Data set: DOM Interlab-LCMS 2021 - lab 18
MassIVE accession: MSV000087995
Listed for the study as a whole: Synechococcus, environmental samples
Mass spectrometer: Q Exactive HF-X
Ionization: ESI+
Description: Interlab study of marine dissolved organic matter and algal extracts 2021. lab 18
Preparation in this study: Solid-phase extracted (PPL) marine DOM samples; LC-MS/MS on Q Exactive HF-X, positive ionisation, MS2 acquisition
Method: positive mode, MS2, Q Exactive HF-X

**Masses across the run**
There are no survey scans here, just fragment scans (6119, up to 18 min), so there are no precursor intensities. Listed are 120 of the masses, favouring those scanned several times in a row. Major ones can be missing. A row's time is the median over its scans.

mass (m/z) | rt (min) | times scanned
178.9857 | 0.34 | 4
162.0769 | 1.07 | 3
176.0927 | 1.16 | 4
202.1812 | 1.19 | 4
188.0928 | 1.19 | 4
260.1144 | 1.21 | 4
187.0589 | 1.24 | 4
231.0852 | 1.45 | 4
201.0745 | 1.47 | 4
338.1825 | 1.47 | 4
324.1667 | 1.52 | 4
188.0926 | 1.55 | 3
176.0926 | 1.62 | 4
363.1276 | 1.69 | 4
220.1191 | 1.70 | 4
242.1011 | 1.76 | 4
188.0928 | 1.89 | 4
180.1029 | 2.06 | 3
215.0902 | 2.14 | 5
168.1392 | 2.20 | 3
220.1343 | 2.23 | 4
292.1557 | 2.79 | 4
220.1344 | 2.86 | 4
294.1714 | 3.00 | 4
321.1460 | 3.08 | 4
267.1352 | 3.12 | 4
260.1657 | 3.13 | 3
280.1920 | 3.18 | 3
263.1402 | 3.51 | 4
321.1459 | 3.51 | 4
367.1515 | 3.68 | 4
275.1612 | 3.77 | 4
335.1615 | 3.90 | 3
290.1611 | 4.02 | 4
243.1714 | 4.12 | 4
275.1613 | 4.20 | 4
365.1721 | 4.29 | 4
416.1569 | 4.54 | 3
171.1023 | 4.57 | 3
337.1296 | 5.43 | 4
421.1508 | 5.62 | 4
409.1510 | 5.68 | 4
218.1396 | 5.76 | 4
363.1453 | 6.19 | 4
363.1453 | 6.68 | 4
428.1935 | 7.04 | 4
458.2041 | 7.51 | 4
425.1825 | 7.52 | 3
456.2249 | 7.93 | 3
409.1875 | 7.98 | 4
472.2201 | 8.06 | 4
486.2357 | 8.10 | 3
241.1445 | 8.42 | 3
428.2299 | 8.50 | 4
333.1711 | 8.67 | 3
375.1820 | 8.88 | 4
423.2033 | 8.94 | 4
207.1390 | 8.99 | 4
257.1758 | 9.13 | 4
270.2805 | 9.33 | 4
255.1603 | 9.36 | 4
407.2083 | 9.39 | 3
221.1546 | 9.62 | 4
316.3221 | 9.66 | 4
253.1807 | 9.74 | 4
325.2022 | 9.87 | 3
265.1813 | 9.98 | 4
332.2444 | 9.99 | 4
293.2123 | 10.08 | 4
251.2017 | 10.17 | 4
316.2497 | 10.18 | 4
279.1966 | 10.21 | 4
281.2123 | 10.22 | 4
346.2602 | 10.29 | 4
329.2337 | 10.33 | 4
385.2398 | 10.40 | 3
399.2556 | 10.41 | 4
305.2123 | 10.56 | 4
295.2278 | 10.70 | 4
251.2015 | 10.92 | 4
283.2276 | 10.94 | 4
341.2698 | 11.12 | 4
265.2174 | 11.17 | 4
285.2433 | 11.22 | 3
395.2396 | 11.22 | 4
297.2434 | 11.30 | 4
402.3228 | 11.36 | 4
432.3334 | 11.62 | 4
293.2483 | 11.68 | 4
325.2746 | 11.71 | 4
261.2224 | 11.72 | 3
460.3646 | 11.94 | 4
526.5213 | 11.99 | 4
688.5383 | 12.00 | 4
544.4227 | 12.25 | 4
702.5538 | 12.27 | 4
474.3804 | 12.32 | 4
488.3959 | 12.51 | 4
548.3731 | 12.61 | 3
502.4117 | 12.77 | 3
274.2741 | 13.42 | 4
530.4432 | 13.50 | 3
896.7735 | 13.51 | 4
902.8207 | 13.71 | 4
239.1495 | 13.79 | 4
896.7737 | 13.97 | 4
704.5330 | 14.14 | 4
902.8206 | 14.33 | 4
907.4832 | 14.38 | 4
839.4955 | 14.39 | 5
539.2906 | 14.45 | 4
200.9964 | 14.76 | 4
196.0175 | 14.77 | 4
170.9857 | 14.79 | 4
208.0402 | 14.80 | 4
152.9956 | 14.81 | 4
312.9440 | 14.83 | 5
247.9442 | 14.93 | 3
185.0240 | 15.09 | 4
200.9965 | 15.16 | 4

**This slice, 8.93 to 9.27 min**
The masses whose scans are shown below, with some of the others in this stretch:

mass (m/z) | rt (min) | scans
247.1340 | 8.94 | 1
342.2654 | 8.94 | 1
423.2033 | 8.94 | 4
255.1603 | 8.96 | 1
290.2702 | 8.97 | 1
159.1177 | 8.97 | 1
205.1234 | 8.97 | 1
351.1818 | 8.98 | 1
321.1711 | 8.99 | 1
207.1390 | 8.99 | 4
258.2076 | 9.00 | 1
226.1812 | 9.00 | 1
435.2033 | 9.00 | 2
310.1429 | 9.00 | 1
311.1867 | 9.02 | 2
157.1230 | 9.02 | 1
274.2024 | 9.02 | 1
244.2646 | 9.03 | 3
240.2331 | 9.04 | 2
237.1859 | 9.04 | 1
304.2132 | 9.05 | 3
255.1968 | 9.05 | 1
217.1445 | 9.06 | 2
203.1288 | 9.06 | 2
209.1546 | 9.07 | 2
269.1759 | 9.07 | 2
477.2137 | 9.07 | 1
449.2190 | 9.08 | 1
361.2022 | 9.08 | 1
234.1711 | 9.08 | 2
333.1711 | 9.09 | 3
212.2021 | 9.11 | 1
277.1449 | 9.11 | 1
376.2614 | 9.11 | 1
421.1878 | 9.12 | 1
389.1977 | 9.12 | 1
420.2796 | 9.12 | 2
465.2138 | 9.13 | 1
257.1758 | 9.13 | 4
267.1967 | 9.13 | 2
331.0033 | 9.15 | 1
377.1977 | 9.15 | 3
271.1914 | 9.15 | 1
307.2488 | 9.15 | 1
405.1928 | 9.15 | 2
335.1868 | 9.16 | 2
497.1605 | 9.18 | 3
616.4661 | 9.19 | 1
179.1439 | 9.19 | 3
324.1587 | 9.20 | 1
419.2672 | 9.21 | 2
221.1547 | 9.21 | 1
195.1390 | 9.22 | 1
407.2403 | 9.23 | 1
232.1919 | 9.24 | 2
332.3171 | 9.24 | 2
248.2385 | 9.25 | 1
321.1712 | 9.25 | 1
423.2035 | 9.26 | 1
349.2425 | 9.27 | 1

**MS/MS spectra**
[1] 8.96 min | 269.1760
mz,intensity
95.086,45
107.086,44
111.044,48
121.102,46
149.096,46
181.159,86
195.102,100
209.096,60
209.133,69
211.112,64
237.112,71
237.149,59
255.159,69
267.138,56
Composition C15H25O4+; not identified further.
Peak formulas, by exact mass:
- 255.159 C14H23O4+ (CH2 lost)
- 237.149 C14H21O3+ (CH4O lost)
- 195.102 C11H15O3+ (C4H10O lost)
- 181.159 C12H21O+ (C3H4O3 lost)
- 149.096 C10H13O+
- 121.102 C9H13+
- 111.044 C6H7O2+
- 107.086 C8H11+
- 95.086 C7H11+

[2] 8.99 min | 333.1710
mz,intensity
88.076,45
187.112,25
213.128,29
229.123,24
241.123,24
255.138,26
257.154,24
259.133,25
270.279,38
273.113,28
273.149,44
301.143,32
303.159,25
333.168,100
Composition C19H25O5+; not identified further.
Peak formulas, by exact mass:
- 333.168 C19H25O5+ (precursor)
- 303.159 C18H23O4+ (CH2O lost)
- 301.143 C18H21O4+ (CH4O lost)
- 273.149 C17H21O3+ (C2H4O2 lost)
- 273.113 C16H17O4+ (C3H8O lost)
- 259.133 C16H19O3+ (C3H6O2 lost)
- 257.154 C17H21O2+ (C2H4O3 lost)
- 255.138 C17H19O2+ (C2H6O3 lost)
- 241.123 C16H17O2+ (C3H8O3 lost)
- 229.123 C15H17O2+
- 213.128 C15H17O+
- 187.112 C13H15O+

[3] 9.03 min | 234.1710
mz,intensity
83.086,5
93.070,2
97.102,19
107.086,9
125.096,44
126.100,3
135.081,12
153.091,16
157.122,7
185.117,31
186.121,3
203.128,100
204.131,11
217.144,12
Composition C11H24NO4+; not identified further. Likely class: Fatty Acyls.
Peak formulas, by exact mass:
- 217.144 C11H21O4+ (NH3 lost)
- 203.128 C10H19O4+ (CH5N lost)
- 185.117 C10H17O3+
- 157.122 C9H17O2+ (C2H7NO2 lost)
- 153.091 C9H13O2+
- 135.081 C9H11O+
- 125.096 C8H13O+
- 107.086 C8H11+
- 97.102 C7H13+
- 83.086 C6H11+

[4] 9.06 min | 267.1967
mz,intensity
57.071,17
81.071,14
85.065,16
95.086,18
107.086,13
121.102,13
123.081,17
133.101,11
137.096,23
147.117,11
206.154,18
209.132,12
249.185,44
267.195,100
Composition C16H27O3+; not identified further.
Peak formulas, by exact mass:
- 267.195 C16H27O3+ (precursor)
- 249.185 C16H25O2+ (H2O lost)
- 147.117 C11H15+
- 137.096 C9H13O+
- 133.101 C10H13+
- 123.081 C8H11O+
- 121.102 C9H13+
- 107.086 C8H11+
- 95.086 C7H11+
- 85.065 C5H9O+
- 81.071 C6H9+
- 57.071 C4H9+

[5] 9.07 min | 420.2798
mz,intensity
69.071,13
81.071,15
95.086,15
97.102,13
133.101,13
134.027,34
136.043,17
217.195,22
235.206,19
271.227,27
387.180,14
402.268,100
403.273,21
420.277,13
Likely formula C21H41NO5S ([M+H]+, ion C21H42NO5S+).
Peak formulas, by exact mass:
- 420.277 C21H42NO5S+ (precursor)
- 402.268 C21H40NO4S+ (H2O lost)
- 271.227 C16H31O3+
- 235.206 C16H27O+
- 217.195 C16H25+
- 136.043 C4H10NO2S+
- 134.027 C4H8NO2S+
- 133.101 C10H13+
- 97.102 C7H13+
- 95.086 C7H11+
- 81.071 C6H9+
- 69.071 C5H9+

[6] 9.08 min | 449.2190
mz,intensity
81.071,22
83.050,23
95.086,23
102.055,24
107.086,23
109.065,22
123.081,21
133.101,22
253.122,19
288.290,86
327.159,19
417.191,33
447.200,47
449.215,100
Tentative composition C24H33O8+.
Peak formulas, by exact mass:
- 449.215 C24H33O8+ (precursor)
- 417.191 C23H29O7+ (CH4O lost)
- 327.159 C20H23O4+
- 253.122 C17H17O2+
- 133.101 C10H13+
- 123.081 C8H11O+
- 109.065 C7H9O+
- 107.086 C8H11+
- 95.086 C7H11+
- 83.050 C5H7O+
- 81.071 C6H9+

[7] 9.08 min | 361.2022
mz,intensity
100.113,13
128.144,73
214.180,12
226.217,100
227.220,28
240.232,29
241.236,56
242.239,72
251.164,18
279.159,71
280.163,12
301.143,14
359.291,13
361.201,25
Tentative composition C21H29O5+. Some main peaks are unassigned, so the spectrum may be mixed.

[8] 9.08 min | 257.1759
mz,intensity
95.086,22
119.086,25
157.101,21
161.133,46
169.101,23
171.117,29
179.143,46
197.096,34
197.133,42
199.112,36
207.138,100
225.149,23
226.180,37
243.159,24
Likely formula C14H24O4 ([M+H]+, ion C14H25O4+).
Peak formulas, by exact mass:
- 243.159 C13H23O4+ (CH2 lost)
- 225.149 C13H21O3+ (CH4O lost)
- 207.138 C13H19O2+
- 179.143 C12H19O+ (C2H6O3 lost)
- 171.117 C13H15+
- 169.101 C13H13+
- 161.133 C12H17+
- 157.101 C12H13+
- 119.086 C9H11+
- 95.086 C7H11+

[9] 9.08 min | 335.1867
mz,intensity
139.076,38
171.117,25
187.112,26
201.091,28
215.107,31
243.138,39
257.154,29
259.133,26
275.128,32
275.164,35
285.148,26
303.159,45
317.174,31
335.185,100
Composition C19H27O5+; not identified further.
Peak formulas, by exact mass:
- 335.185 C19H27O5+ (precursor)
- 317.174 C19H25O4+ (H2O lost)
- 303.159 C18H23O4+ (CH4O lost)
- 285.148 C18H21O3+
- 275.164 C17H23O3+ (C2H4O2 lost)
- 275.128 C16H19O4+ (C3H8O lost)
- 259.133 C16H19O3+ (C3H8O2 lost)
- 257.154 C17H21O2+ (C2H6O3 lost)
- 243.138 C16H19O2+ (C3H8O3 lost)
- 215.107 C14H15O2+
- 201.091 C13H13O2+
- 187.112 C13H15O+
- 171.117 C13H15+
- 139.076 C8H11O2+

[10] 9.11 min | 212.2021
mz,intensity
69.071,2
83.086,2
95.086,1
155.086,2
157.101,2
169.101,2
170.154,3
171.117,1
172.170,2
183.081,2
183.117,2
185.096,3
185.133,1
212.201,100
Likely formula C13H25NO ([M+H]+, ion C13H26NO+).

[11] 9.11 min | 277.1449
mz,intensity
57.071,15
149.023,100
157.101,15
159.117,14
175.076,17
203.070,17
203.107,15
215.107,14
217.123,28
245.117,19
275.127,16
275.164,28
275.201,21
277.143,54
Likely formula C16H20O4 ([M+H]+, ion C16H21O4+).
Peak formulas, by exact mass:
- 277.143 C16H21O4+ (precursor)
- 245.117 C15H17O3+ (CH4O lost)
- 217.123 C14H17O2+ (C2H4O2 lost)
- 215.107 C14H15O2+ (C2H6O2 lost)
- 203.107 C13H15O2+ (C3H6O2 lost)
- 203.070 C12H11O3+ (C4H10O lost)
- 175.076 C11H11O2+
- 159.117 C12H15+
- 157.101 C12H13+
- 149.023 C8H5O3+
- 57.071 C4H9+

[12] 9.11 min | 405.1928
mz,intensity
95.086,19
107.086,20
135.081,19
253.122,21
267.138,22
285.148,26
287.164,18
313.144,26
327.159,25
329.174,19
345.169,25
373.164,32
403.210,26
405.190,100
Likely formula C22H28O7 ([M+H]+, ion C22H29O7+).
Peak formulas, by exact mass:
- 405.190 C22H29O7+ (precursor)
- 373.164 C21H25O6+ (CH4O lost)
- 345.169 C20H25O5+ (C2H4O2 lost)
- 329.174 C20H25O4+ (C2H4O3 lost)
- 327.159 C20H23O4+ (C2H6O3 lost)
- 313.144 C19H21O4+ (C3H8O3 lost)
- 287.164 C18H23O3+
- 285.148 C18H21O3+
- 267.138 C18H19O2+
- 253.122 C17H17O2+
- 135.081 C9H11O+
- 107.086 C8H11+
- 95.086 C7H11+
Chance of each structure for C22H28O7 [M+H]+:
- 0.30 COC(=O)C1CC(OC)C(=O)C2C1(C)CCC1C(=O)OC(c3ccoc3)CC12C
- 0.14 COC(=O)C1C2C3(C=CC(OC)C2(C)C(=O)O3)C2CCC3(OC)CC12CC31CO1
- 0.56 none of these

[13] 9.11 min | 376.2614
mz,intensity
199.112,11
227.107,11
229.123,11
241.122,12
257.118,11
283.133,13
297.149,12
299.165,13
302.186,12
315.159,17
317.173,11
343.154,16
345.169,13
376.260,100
Tentative composition C21H34N3O3+. This scan alone may not settle the call.

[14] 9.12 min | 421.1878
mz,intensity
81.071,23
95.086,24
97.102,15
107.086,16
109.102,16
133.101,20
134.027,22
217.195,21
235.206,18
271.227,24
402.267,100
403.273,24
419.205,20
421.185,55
Low-mass fragments fit 133.101 C10H13+, 109.102 C8H13+, 107.086 C8H11+, 97.102 C7H13+, 95.086 C7H11+, 81.071 C6H9+.

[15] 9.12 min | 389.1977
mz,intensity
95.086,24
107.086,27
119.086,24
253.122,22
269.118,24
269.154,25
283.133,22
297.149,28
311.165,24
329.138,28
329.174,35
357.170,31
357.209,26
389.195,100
Composition C22H29O6+; not identified further.
Peak formulas, by exact mass:
- 389.195 C22H29O6+ (precursor)
- 357.170 C21H25O5+ (CH4O lost)
- 329.174 C20H25O4+ (C2H4O2 lost)
- 329.138 C19H21O5+ (C3H8O lost)
- 311.165 C20H23O3+ (C2H6O3 lost)
- 297.149 C19H21O3+ (C3H8O3 lost)
- 283.133 C18H19O3+
- 269.154 C18H21O2+
- 269.118 C17H17O3+
- 253.122 C17H17O2+
- 119.086 C9H11+
- 107.086 C8H11+
- 95.086 C7H11+

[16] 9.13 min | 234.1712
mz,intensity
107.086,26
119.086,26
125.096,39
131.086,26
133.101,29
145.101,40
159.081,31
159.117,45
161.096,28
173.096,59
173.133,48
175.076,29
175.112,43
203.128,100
Composition C11H24NO4+; not identified further. Another ion of the same compound would help confirm this.

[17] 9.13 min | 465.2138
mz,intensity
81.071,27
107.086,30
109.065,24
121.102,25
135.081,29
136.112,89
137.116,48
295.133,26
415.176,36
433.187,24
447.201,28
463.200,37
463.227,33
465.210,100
Tentative composition C24H33O9+.
Peak formulas, by exact mass:
- 465.210 C24H33O9+ (precursor)
- 447.201 C24H31O8+ (H2O lost)
- 433.187 C23H29O8+ (CH4O lost)
- 415.176 C23H27O7+
- 135.081 C9H11O+
- 121.102 C9H13+
- 109.065 C7H9O+
- 107.086 C8H11+
- 81.071 C6H9+
Chance of each structure for C24H32O9 [M+H]+:
- 0.18 Renillafoulin A, CC(=O)OC1CCC(C)=CC2OC(=O)C(C)C2(O)C(OC(C)=O)C2C(C)(O)C(=O)C=CC12C
- 0.82 none of these

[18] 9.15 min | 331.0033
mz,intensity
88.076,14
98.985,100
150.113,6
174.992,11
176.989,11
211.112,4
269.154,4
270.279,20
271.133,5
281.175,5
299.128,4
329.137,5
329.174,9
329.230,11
Low-mass fragments fit 88.076 C4H10NO+.

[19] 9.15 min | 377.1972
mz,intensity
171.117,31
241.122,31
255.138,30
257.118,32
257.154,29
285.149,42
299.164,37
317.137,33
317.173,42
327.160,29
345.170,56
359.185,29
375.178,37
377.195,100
Likely formula C21H28O6 ([M+H]+, ion C21H29O6+).
Peak formulas, by exact mass:
- 377.195 C21H29O6+ (precursor)
- 359.185 C21H27O5+ (H2O lost)
- 345.170 C20H25O5+ (CH4O lost)
- 327.160 C20H23O4+
- 317.137 C18H21O5+ (C3H8O lost)
- 299.164 C19H23O3+ (C2H6O3 lost)
- 285.149 C18H21O3+ (C3H8O3 lost)
- 257.154 C17H21O2+
- 257.118 C16H17O3+
- 255.138 C17H19O2+
- 241.122 C16H17O2+
- 171.117 C13H15+

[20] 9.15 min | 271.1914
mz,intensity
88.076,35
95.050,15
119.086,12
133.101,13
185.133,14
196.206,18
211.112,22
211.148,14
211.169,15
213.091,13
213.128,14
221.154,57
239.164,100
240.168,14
Likely formula C15H26O4 ([M+H]+, ion C15H27O4+).
Peak formulas, by exact mass:
- 239.164 C14H23O3+ (CH4O lost)
- 221.154 C14H21O2+
- 211.169 C13H23O2+ (C2H4O2 lost)
- 185.133 C14H17+
- 133.101 C10H13+
- 119.086 C9H11+
- 95.050 C6H7O+

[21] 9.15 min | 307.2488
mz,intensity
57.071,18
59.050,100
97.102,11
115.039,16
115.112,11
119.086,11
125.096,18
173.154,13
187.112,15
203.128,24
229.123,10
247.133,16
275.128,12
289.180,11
Tentative composition C16H35O5+.
Peak formulas, by exact mass:
- 173.154 C10H21O2+
- 125.096 C8H13O+
- 119.086 C9H11+
- 115.112 C7H15O+
- 115.039 C5H7O3+
- 97.102 C7H13+
- 59.050 C3H7O+
- 57.071 C4H9+
Chance of each structure for C16H34O5 [M+H]+:
- 0.20 2-[2-[2-(2-butoxypropoxy)propoxy]propoxy]propan-1-ol, CCCCOC(C)COC(C)COC(C)COC(C)CO
- 0.05 2-[2-[2-(2-butan-2-yloxypropoxy)propoxy]propoxy]propan-1-ol, CCC(C)OC(C)COC(C)COC(C)COC(C)CO
- 0.03 CCCCCCCCOCCOCCOCCOCCO
- 0.72 none of these

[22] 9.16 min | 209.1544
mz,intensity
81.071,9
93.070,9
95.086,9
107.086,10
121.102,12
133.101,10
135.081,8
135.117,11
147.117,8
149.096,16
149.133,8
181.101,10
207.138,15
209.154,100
Composition C13H21O2+; not identified further.
Peak formulas, by exact mass:
- 209.154 C13H21O2+ (precursor)
- 149.133 C11H17+ (C2H4O2 lost)
- 149.096 C10H13O+ (C3H8O lost)
- 147.117 C11H15+ (C2H6O2 lost)
- 135.117 C10H15+ (C3H6O2 lost)
- 135.081 C9H11O+ (C4H10O lost)
- 133.101 C10H13+ (C3H8O2 lost)
- 121.102 C9H13+ (C4H8O2 lost)
- 107.086 C8H11+
- 95.086 C7H11+
- 93.070 C7H9+
- 81.071 C6H9+

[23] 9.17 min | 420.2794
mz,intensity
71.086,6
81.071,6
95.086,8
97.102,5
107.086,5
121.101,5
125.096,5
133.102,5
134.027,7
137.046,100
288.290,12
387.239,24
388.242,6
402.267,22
Tentative composition C21H42NO5S+. This scan alone may not settle the call.

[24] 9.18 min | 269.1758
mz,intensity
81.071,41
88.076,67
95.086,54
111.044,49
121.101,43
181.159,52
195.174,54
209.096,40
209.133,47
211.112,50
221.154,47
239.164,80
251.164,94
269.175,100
Likely formula C15H24O4 ([M+H]+, ion C15H25O4+).
Peak formulas, by exact mass:
- 269.175 C15H25O4+ (precursor)
- 251.164 C15H23O3+ (H2O lost)
- 239.164 C14H23O3+ (CH2O lost)
- 221.154 C14H21O2+ (CH4O2 lost)
- 195.174 C13H23O+ (C2H2O3 lost)
- 181.159 C12H21O+ (C3H4O3 lost)
- 121.101 C9H13+
- 111.044 C6H7O2+
- 95.086 C7H11+
- 81.071 C6H9+

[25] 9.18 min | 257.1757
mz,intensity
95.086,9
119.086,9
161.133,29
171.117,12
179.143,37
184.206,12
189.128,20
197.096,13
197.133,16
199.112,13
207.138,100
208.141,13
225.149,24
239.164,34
Likely formula C14H24O4 ([M+H]+, ion C14H25O4+).
Peak formulas, by exact mass:
- 239.164 C14H23O3+ (H2O lost)
- 225.149 C13H21O3+ (CH4O lost)
- 207.138 C13H19O2+
- 189.128 C13H17O+
- 179.143 C12H19O+ (C2H6O3 lost)
- 171.117 C13H15+
- 161.133 C12H17+
- 119.086 C9H11+
- 95.086 C7H11+

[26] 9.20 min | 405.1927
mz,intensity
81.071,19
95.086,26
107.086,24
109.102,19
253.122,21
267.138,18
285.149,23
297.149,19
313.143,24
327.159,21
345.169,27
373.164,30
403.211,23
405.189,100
Likely formula C22H28O7 ([M+H]+, ion C22H29O7+).
Peak formulas, by exact mass:
- 405.189 C22H29O7+ (precursor)
- 373.164 C21H25O6+ (CH4O lost)
- 345.169 C20H25O5+ (C2H4O2 lost)
- 327.159 C20H23O4+ (C2H6O3 lost)
- 313.143 C19H21O4+ (C3H8O3 lost)
- 297.149 C19H21O3+
- 285.149 C18H21O3+
- 267.138 C18H19O2+
- 253.122 C17H17O2+
- 109.102 C8H13+
- 107.086 C8H11+
- 95.086 C7H11+
- 81.071 C6H9+

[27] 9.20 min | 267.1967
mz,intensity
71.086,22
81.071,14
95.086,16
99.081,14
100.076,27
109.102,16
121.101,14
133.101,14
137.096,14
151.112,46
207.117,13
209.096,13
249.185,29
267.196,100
Likely formula C16H26O3 ([M+H]+, ion C16H27O3+).
Peak formulas, by exact mass:
- 267.196 C16H27O3+ (precursor)
- 249.185 C16H25O2+ (H2O lost)
- 151.112 C10H15O+
- 137.096 C9H13O+
- 133.101 C10H13+
- 121.101 C9H13+
- 109.102 C8H13+
- 99.081 C6H11O+
- 95.086 C7H11+
- 81.071 C6H9+
- 71.086 C5H11+

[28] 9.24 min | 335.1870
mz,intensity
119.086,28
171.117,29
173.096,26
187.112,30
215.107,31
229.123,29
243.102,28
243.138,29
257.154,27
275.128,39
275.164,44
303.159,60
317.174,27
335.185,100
Composition C19H27O5+; not identified further.
Peak formulas, by exact mass:
- 335.185 C19H27O5+ (precursor)
- 317.174 C19H25O4+ (H2O lost)
- 303.159 C18H23O4+ (CH4O lost)
- 275.164 C17H23O3+ (C2H4O2 lost)
- 275.128 C16H19O4+ (C3H8O lost)
- 257.154 C17H21O2+ (C2H6O3 lost)
- 243.138 C16H19O2+ (C3H8O3 lost)
- 229.123 C15H17O2+
- 215.107 C14H15O2+
- 187.112 C13H15O+
- 173.096 C12H13O+
- 171.117 C13H15+
- 119.086 C9H11+

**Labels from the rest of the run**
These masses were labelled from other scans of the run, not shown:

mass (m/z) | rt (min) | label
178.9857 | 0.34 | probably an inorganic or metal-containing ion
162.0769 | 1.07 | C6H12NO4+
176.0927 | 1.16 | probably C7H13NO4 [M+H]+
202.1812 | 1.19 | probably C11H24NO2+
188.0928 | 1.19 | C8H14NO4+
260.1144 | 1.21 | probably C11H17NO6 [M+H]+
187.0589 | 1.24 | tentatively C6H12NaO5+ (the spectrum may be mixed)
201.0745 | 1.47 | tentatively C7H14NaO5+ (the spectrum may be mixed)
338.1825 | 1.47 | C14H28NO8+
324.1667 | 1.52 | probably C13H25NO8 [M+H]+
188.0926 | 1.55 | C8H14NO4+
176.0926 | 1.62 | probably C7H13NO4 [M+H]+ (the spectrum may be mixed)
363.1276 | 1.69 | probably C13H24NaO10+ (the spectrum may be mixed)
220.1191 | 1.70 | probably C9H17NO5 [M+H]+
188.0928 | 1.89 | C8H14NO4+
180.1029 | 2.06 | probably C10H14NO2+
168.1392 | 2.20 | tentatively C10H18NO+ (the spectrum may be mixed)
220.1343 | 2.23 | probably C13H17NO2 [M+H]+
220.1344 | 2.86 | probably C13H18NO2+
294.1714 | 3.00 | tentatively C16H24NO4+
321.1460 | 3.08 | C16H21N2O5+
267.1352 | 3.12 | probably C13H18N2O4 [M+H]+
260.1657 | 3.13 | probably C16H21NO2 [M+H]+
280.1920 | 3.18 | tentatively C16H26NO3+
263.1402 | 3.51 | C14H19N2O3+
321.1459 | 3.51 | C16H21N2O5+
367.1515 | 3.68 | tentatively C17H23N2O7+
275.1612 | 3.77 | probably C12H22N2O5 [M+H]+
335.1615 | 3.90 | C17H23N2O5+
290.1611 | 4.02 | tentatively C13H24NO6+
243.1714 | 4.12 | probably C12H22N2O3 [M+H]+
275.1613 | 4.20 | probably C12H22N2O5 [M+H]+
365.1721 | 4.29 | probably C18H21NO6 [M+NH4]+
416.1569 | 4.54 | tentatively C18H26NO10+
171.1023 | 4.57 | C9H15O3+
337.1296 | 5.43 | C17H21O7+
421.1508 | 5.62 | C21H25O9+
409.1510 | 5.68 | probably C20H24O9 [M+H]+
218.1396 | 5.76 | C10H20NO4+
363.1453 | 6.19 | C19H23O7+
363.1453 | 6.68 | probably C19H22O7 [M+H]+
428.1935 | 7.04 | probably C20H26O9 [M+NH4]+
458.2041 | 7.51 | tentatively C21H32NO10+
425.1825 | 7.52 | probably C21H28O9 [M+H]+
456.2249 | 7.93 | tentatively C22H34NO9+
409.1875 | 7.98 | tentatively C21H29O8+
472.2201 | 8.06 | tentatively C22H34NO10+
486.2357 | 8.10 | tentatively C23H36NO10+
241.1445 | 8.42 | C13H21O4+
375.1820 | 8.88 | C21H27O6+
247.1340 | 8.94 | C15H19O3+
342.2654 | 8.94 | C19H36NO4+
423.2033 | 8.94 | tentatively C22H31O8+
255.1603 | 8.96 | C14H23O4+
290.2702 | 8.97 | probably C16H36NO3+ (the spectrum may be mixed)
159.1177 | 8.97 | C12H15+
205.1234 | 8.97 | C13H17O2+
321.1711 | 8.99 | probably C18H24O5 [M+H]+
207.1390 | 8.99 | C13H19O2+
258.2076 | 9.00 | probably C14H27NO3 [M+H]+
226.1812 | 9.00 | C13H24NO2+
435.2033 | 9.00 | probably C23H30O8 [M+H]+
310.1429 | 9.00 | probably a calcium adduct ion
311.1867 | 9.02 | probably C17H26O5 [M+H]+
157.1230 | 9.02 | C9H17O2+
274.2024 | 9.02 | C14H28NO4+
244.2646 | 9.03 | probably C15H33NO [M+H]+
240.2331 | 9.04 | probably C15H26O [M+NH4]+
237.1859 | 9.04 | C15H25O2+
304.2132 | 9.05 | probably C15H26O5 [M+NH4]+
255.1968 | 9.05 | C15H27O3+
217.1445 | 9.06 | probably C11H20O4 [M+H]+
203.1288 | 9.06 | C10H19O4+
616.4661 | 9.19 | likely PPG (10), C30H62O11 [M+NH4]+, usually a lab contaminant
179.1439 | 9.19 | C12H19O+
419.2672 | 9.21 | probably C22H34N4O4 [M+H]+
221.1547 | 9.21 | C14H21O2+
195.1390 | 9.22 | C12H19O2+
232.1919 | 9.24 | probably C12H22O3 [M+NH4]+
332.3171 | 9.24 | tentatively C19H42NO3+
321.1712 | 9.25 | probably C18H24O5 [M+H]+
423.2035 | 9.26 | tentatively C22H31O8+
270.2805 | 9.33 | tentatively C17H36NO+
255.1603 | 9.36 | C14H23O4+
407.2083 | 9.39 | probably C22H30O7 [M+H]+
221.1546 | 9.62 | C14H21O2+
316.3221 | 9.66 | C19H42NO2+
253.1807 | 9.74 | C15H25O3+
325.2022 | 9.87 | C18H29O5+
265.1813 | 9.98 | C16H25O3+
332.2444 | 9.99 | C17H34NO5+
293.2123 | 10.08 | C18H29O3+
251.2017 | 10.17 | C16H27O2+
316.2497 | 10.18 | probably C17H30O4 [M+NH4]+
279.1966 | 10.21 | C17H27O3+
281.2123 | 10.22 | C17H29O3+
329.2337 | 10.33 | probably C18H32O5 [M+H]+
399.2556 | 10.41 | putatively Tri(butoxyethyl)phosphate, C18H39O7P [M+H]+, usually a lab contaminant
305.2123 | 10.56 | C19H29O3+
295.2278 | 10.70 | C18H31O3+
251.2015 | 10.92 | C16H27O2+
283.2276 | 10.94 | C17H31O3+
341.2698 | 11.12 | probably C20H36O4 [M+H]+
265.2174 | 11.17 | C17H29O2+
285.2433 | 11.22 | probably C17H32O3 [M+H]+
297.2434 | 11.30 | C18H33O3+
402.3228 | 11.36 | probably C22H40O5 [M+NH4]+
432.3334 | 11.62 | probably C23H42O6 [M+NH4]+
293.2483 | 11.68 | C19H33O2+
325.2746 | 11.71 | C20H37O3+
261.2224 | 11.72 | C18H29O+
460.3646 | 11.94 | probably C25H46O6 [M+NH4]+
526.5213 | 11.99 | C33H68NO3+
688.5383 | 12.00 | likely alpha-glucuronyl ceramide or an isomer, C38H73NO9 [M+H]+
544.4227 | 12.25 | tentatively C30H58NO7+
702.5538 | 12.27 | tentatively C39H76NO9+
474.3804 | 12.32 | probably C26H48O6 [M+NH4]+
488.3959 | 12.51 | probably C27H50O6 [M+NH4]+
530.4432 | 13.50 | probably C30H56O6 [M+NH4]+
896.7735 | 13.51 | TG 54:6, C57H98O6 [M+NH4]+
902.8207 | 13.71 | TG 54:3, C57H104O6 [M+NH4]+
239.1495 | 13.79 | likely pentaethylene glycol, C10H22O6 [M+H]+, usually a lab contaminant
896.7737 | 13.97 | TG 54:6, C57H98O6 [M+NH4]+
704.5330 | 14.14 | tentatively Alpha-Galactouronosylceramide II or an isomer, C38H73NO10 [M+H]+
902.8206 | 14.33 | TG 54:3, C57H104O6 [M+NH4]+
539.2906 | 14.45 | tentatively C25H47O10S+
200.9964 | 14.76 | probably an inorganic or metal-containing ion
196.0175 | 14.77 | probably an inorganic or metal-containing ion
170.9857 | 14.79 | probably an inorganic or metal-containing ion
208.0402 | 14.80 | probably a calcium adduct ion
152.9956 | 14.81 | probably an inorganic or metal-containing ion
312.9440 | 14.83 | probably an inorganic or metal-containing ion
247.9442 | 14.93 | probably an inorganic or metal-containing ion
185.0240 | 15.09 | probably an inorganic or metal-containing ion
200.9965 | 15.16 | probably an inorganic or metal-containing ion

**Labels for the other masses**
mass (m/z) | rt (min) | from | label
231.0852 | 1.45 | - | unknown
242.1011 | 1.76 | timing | probably [M+Na]+ of the molecule that gives 220.1191 (C9H17NO5)
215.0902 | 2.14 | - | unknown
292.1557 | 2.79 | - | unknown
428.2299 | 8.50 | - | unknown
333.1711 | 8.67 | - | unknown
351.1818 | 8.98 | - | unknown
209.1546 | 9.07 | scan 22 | C13H21O2+
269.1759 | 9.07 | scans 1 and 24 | probably C15H24O4 [M+H]+
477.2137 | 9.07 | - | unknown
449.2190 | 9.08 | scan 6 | tentatively C24H33O8+
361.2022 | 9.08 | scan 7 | tentatively C21H29O5+ (the spectrum may be mixed)
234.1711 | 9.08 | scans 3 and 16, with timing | probably [M+NH4]+ of the molecule that gives 217.1445 (C11H20O4)
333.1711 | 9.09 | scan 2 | C19H25O5+
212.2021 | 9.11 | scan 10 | probably C13H25NO [M+H]+
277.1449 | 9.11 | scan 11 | probably C16H20O4 [M+H]+
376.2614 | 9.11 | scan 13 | tentatively C21H34N3O3+
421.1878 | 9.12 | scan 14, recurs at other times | unknown (perhaps background, or a peak's tail)
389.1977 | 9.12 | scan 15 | C22H29O6+
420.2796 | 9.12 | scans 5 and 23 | probably C21H41NO5S [M+H]+
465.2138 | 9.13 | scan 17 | tentatively C24H33O9+
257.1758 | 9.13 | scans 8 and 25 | probably C14H24O4 [M+H]+
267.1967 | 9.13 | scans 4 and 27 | probably C16H26O3 [M+H]+
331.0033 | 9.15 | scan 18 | unknown
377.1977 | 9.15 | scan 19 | probably C21H28O6 [M+H]+
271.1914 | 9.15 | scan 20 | probably C15H26O4 [M+H]+
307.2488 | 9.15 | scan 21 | tentatively C16H35O5+
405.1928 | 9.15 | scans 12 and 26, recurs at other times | probably C22H28O7 [M+H]+ (perhaps background, or a peak's tail)
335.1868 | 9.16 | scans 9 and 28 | C19H27O5+
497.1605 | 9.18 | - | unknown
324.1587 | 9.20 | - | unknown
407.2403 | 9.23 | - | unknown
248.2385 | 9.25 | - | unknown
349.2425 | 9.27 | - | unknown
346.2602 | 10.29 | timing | probably [M+NH4]+ of the molecule that gives 329.2337 (C18H32O5)
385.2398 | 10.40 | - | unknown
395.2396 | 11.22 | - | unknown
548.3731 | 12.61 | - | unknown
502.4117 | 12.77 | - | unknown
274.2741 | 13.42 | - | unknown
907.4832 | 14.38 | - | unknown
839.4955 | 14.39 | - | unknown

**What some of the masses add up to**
- At 1.70 min, 2 masses probably come from one molecule, C9H17NO5: 220.1191 [M+H]+ and 242.1011 [M+Na]+.
- At 9.06 min, 2 masses probably come from one molecule, C11H20O4: 217.1445 [M+H]+ and 234.1711 [M+NH4]+.
- At 10.33 min, 2 masses probably come from one molecule, C18H32O5: 329.2337 [M+H]+ and 346.2602 [M+NH4]+.